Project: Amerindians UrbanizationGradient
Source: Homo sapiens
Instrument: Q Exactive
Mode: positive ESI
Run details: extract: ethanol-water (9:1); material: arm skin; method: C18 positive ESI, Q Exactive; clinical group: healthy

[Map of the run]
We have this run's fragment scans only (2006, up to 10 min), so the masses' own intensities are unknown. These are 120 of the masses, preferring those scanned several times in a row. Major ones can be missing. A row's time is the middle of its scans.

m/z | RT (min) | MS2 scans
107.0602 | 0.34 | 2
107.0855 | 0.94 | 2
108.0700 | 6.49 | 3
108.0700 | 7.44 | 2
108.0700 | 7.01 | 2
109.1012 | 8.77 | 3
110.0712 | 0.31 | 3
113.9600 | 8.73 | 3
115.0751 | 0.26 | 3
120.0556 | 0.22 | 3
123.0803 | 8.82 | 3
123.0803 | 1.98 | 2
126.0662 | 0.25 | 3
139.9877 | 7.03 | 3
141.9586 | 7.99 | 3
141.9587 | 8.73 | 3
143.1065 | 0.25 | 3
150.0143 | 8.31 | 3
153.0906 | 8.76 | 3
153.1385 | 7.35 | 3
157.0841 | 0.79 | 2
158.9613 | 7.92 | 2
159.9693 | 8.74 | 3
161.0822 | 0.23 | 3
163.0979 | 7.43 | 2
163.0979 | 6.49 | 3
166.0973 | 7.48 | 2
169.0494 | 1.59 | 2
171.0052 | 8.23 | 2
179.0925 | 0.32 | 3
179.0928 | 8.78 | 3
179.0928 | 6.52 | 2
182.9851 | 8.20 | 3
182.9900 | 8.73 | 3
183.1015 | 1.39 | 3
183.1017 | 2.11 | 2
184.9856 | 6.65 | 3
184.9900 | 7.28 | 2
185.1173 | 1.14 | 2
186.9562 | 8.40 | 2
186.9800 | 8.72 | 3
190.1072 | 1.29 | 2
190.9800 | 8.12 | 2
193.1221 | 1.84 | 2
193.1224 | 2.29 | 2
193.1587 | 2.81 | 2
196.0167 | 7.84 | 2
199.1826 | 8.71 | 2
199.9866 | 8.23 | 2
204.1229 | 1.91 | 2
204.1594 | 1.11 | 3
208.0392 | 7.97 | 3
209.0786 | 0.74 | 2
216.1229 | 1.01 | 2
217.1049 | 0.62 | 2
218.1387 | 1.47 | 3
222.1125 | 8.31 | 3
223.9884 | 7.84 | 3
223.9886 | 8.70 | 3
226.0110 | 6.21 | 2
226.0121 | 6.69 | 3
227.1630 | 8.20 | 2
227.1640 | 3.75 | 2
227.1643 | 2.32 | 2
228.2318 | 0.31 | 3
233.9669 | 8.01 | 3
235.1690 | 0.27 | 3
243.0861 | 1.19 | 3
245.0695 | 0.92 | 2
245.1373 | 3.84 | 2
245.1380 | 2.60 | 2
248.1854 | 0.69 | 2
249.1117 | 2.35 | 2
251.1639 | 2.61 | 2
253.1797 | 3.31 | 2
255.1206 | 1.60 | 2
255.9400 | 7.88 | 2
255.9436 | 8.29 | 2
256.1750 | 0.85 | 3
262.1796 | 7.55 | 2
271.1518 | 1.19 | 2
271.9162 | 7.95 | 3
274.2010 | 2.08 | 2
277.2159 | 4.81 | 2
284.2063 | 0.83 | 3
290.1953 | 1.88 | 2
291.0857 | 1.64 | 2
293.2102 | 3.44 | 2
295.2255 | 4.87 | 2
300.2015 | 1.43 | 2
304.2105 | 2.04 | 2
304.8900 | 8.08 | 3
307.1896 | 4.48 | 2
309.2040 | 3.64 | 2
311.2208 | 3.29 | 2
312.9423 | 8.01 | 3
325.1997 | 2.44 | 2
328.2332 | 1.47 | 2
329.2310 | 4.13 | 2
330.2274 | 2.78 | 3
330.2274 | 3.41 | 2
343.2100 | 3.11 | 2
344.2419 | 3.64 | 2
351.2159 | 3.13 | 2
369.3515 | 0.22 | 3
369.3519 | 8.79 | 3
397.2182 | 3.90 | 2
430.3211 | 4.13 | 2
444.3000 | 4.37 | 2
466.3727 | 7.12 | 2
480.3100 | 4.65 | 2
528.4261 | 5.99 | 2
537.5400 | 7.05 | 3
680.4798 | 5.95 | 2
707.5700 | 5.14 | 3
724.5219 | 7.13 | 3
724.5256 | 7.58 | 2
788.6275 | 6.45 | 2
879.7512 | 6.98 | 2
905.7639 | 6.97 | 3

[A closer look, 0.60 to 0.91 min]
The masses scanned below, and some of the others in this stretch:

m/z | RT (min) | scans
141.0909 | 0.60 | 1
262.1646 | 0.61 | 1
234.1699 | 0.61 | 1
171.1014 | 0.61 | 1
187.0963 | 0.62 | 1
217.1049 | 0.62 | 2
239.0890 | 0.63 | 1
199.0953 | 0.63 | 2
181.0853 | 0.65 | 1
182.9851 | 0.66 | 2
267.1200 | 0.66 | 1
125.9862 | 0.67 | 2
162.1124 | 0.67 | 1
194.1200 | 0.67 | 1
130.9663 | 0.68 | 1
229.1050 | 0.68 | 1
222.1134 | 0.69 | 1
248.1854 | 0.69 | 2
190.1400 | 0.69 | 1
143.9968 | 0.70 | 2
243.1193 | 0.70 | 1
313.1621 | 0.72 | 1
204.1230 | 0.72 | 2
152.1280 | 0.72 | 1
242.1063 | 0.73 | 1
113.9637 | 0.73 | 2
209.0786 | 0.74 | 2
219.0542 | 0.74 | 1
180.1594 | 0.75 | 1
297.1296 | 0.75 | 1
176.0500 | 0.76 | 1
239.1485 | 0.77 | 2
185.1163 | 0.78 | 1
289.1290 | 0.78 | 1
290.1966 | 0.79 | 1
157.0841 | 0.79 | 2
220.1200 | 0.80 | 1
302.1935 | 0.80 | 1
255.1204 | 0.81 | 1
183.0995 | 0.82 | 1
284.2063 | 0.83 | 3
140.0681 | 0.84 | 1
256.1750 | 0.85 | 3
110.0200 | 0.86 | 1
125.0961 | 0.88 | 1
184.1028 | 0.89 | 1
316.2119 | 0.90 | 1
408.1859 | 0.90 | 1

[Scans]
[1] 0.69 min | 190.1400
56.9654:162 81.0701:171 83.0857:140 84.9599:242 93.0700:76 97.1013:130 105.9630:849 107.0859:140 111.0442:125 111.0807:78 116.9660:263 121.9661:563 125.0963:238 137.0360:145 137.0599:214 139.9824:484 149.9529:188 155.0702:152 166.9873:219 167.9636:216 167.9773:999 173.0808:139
No annotation.

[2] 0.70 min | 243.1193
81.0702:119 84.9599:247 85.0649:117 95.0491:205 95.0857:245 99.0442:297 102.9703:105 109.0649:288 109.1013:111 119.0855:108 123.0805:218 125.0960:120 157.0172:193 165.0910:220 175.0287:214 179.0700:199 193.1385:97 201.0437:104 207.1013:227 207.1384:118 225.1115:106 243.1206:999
Best ion formula, uncertain: C10H20NaO5+. This ion alone may not settle the call.
Assigned peaks:
- 81.0702 C6H9+
- 85.0649 C5H9O+
- 95.0491 C6H7O+
- 95.0857 C7H11+
- 99.0442 C5H7O2+
- 109.0649 C7H9O+
- 109.1013 C8H13+
- 119.0855 C9H11+
- 165.0910 C10H13O2+
- 243.1206 C10H20NaO5+ (precursor)

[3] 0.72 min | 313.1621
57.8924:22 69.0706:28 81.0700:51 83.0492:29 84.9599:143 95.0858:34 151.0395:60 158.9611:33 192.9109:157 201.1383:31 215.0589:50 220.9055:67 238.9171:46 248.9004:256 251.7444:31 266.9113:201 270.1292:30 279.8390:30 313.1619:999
Best ion formula, uncertain: C14H26NaO6+. A better scan would help confirm this.

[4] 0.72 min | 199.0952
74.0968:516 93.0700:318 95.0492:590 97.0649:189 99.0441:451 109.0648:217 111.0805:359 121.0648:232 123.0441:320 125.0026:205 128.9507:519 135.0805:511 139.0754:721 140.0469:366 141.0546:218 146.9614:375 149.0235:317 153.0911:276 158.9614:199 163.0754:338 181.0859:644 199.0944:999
Mass differences fit H2O to 181.0859, 2 H2O to 163.0754, C2H4O2 to 139.0754, CH2O2 + H2O to 135.0805. Small ions: 97.0649 C6H9O+, 93.0700 C7H9+.

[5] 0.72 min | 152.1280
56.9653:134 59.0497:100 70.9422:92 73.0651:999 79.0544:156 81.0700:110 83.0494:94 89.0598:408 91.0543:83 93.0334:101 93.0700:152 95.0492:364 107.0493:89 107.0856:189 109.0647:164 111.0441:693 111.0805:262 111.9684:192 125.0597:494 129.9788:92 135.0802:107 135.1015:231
[M+NH4]+ of C6H14O3; best candidate, uncertain: 2-(2-Ethoxyethoxy)ethanol, CCOCCOCCO. Some main peaks are unassigned, so the spectrum may be mixed.

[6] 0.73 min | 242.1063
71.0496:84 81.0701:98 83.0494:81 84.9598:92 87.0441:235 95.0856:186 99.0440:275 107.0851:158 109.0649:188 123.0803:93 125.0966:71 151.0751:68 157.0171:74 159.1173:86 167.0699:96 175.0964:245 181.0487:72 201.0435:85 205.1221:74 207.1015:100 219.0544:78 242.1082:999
Small ions: 107.0851 C8H11+, 95.0856 C7H11+, 83.0494 C5H7O+, 81.0701 C6H9+, 71.0496 C4H7O+.

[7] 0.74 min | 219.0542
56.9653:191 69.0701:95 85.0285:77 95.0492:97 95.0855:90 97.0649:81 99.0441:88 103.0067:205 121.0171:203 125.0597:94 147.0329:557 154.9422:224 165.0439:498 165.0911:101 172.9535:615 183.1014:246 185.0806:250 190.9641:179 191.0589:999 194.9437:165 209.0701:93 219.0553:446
Probably not a sample metabolite as such: calcium adduct ion, CaC8H14NO2Na+.

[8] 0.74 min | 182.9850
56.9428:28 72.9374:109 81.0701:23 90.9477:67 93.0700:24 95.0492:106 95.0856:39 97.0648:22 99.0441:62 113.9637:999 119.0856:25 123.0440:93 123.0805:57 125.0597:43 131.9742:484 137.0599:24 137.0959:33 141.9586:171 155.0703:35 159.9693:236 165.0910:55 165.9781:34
Probably not a sample metabolite as such: iron adduct ion, FeC5H7N2O2+. A better scan would help confirm this.

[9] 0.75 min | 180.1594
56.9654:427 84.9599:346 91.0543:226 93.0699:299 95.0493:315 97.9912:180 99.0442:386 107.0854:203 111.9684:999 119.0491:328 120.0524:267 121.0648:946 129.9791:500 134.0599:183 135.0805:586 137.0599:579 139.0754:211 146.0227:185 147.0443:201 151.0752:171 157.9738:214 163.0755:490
Best ion formula, uncertain: C8H22NO3+. This ion alone may not settle the call. Some main peaks are unassigned, so the spectrum may be mixed.

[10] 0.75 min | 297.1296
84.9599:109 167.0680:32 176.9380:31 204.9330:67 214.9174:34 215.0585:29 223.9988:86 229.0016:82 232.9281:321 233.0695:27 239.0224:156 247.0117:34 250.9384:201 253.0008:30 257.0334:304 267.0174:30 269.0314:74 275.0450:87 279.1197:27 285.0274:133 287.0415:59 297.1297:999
No confident match or formula.

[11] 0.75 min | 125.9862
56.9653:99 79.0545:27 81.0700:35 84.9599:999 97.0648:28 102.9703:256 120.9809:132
Probably not a sample metabolite as such: calcium adduct ion, CaC3H4NO2+.

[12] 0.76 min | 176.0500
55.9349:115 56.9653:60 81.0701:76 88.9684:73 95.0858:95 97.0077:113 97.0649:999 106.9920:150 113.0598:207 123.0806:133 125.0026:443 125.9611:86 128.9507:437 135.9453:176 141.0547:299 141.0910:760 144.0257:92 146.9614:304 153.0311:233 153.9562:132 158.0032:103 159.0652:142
Not annotated.

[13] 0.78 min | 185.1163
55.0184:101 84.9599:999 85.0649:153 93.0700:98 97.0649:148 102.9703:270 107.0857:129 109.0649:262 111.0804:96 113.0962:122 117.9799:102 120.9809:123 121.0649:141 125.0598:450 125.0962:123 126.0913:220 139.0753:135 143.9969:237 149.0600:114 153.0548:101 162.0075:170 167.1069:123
Likely formula C10H16O3 ([M+H]+, ion C10H17O3+). Some main peaks are unassigned, so the spectrum may be mixed.

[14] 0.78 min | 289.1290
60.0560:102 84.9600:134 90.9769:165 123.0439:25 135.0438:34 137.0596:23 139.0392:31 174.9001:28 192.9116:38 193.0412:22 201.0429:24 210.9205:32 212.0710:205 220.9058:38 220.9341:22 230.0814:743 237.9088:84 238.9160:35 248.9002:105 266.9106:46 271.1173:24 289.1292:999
Best ion formula, uncertain: C14H17N4O3+.
Assigned peaks:
- 135.0438 C8H7O2+
- 139.0392 C7H7O3+
- 212.0710 C13H10NO2+ loss of CH7N3O
- 230.0814 C13H12NO3+ loss of CH5N3
- 289.1292 C14H17N4O3+ (precursor)

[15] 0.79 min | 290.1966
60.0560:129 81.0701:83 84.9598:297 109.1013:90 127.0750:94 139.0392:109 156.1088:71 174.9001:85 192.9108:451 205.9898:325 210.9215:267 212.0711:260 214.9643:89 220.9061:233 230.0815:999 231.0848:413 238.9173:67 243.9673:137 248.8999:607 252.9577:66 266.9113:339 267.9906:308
Best ion formula, uncertain: C14H28NO5+. A better scan would help confirm this. Some main peaks are unassigned, so the spectrum may be mixed.

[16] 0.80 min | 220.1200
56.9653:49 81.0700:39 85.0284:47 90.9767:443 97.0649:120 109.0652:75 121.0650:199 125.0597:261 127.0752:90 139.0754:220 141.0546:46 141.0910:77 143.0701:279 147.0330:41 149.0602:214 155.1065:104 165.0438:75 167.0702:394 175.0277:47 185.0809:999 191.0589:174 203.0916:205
Small ions: 97.0649 C6H9O+.

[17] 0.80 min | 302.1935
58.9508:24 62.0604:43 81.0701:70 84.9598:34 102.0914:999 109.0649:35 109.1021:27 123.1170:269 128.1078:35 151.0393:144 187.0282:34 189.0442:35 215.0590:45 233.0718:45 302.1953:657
Small ions: 123.1170 C9H15+, 81.0701 C6H9+. Tentative formulas, best first: C13H29NNaO5+ 0.11.

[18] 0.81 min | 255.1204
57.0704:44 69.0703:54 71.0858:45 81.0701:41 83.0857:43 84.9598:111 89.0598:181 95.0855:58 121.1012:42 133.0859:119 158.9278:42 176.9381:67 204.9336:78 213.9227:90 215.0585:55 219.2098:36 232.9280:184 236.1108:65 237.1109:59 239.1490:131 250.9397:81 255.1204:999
Likely formula C11H20O5 ([M+Na]+, ion C11H20NaO5+).

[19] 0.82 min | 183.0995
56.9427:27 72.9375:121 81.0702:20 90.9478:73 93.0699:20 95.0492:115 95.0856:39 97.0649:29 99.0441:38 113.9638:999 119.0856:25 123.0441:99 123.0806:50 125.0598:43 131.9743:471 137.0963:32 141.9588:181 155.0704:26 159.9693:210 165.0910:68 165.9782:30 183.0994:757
Best ion formula, uncertain: C6H11N6O+. A better scan would help confirm this. Some main peaks are unassigned, so the spectrum may be mixed.

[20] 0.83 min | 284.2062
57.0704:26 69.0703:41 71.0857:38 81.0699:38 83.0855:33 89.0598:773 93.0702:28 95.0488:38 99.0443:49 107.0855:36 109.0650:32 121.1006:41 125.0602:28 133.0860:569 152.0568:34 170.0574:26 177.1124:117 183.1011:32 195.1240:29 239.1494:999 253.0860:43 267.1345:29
[M+NH4]+ of C12H26O6; best candidate, uncertain: 3,6,9,12,15-Pentaoxaheptadecan-1-ol, CCOCCOCCOCCOCCOCCO.
Assigned peaks:
- 69.0703 C5H9+
- 89.0598 C4H9O2+
- 99.0443 C5H7O2+
- 239.1494 C10H23O6+ loss of C2H7N
Chance of each structure for C12H26O6 [M+NH4]+:
- 3,6,9,12,15-Pentaoxaheptadecan-1-ol, CCOCCOCCOCCOCCOCCO (0.52)
- other (0.48)

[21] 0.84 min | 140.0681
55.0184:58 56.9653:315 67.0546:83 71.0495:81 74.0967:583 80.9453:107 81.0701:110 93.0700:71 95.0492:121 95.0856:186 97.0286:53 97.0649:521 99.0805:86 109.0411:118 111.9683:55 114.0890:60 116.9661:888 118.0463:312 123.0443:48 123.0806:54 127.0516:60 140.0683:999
Ion formula C5H11NNaO2+; adduct and structure open. This ion alone may not settle the call. Some main peaks are unassigned, so the spectrum may be mixed.

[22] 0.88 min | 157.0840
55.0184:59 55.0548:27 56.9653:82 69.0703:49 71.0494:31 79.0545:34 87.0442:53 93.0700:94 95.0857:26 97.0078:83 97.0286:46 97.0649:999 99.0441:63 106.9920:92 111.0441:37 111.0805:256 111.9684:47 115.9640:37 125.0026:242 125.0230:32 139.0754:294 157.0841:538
Elutes with scan 5, and the two masses fit one molecule, C6H14O3, as [M+NH4]+ there and [M+Na]+ here. The ion is then C6H14NaO3+.
Assigned peaks:
- 55.0184 C3H3O+
- 69.0703 C5H9+
- 87.0442 C4H7O2+
- 97.0649 C6H9O+
- 157.0841 C6H14NaO3+ (precursor)

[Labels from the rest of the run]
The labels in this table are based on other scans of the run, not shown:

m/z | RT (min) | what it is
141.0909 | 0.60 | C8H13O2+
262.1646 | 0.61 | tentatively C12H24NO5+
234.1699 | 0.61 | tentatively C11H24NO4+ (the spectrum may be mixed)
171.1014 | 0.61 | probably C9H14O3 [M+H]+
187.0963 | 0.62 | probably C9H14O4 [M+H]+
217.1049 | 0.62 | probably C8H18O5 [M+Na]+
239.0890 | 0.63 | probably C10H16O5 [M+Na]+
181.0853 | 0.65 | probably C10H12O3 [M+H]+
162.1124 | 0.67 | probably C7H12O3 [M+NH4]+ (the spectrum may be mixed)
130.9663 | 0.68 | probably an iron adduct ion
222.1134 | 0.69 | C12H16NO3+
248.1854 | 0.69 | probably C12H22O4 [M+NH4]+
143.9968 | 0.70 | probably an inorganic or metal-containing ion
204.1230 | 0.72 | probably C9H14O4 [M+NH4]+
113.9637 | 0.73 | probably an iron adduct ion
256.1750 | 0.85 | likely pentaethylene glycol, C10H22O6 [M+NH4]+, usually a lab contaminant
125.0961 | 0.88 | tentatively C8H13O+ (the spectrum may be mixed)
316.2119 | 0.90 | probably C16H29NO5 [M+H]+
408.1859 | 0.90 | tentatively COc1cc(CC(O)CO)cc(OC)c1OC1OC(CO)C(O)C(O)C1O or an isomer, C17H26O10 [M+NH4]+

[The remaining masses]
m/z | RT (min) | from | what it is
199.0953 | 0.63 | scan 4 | unassigned
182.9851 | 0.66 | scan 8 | probably an iron adduct ion
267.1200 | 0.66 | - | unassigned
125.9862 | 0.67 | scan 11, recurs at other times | probably a calcium adduct ion (perhaps background, or a peak's tail)
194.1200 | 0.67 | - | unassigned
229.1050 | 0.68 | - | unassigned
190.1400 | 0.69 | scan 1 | unassigned
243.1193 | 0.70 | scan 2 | tentatively C10H20NaO5+
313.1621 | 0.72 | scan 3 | tentatively C14H26NaO6+
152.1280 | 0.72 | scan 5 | tentatively 2-(2-Ethoxyethoxy)ethanol, C6H14O3 [M+NH4]+ (the spectrum may be mixed), usually a lab contaminant
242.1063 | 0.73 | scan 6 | unassigned
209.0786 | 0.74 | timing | probably [M+Na]+ of the molecule that gives 204.1230 (C9H14O4)
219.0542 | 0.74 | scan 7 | probably a calcium adduct ion
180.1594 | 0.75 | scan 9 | tentatively C8H22NO3+ (the spectrum may be mixed)
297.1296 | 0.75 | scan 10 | unassigned
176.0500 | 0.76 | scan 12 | unassigned
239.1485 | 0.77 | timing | probably [M+H]+ of the molecule that gives 256.1750 (likely pentaethylene glycol), usually a lab contaminant
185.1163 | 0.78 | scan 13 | probably C10H16O3 [M+H]+ (the spectrum may be mixed)
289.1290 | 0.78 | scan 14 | tentatively C14H17N4O3+
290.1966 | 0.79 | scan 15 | tentatively C14H28NO5+ (the spectrum may be mixed)
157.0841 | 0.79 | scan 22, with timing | probably [M+Na]+ of the molecule that gives 152.1280 (tentatively 2-(2-Ethoxyethoxy)ethanol), usually a lab contaminant
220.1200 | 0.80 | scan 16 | unassigned
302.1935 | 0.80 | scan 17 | unassigned
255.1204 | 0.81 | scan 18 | probably C11H20O5 [M+Na]+
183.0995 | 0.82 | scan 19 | tentatively C6H11N6O+ (the spectrum may be mixed)
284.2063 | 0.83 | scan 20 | tentatively 3,6,9,12,15-Pentaoxaheptadecan-1-ol, C12H26O6 [M+NH4]+, usually a lab contaminant
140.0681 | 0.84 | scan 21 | probably C5H11NNaO2+ (the spectrum may be mixed)
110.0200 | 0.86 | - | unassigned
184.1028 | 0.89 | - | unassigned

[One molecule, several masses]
- At 0.72 min, 2 masses probably come from one molecule, C9H14O4: 204.1230 [M+NH4]+ and 209.0786 [M+Na]+.
- At 0.72 min, 2 masses probably come from one molecule, tentatively 2-(2-Ethoxyethoxy)ethanol (C6H14O3), usually a lab contaminant: 152.1280 [M+NH4]+ and 157.0841 [M+Na]+.
- At 0.85 min, 2 masses probably come from one molecule, likely pentaethylene glycol (C10H22O6), usually a lab contaminant: 256.1750 [M+NH4]+ and 239.1485 [M+H]+.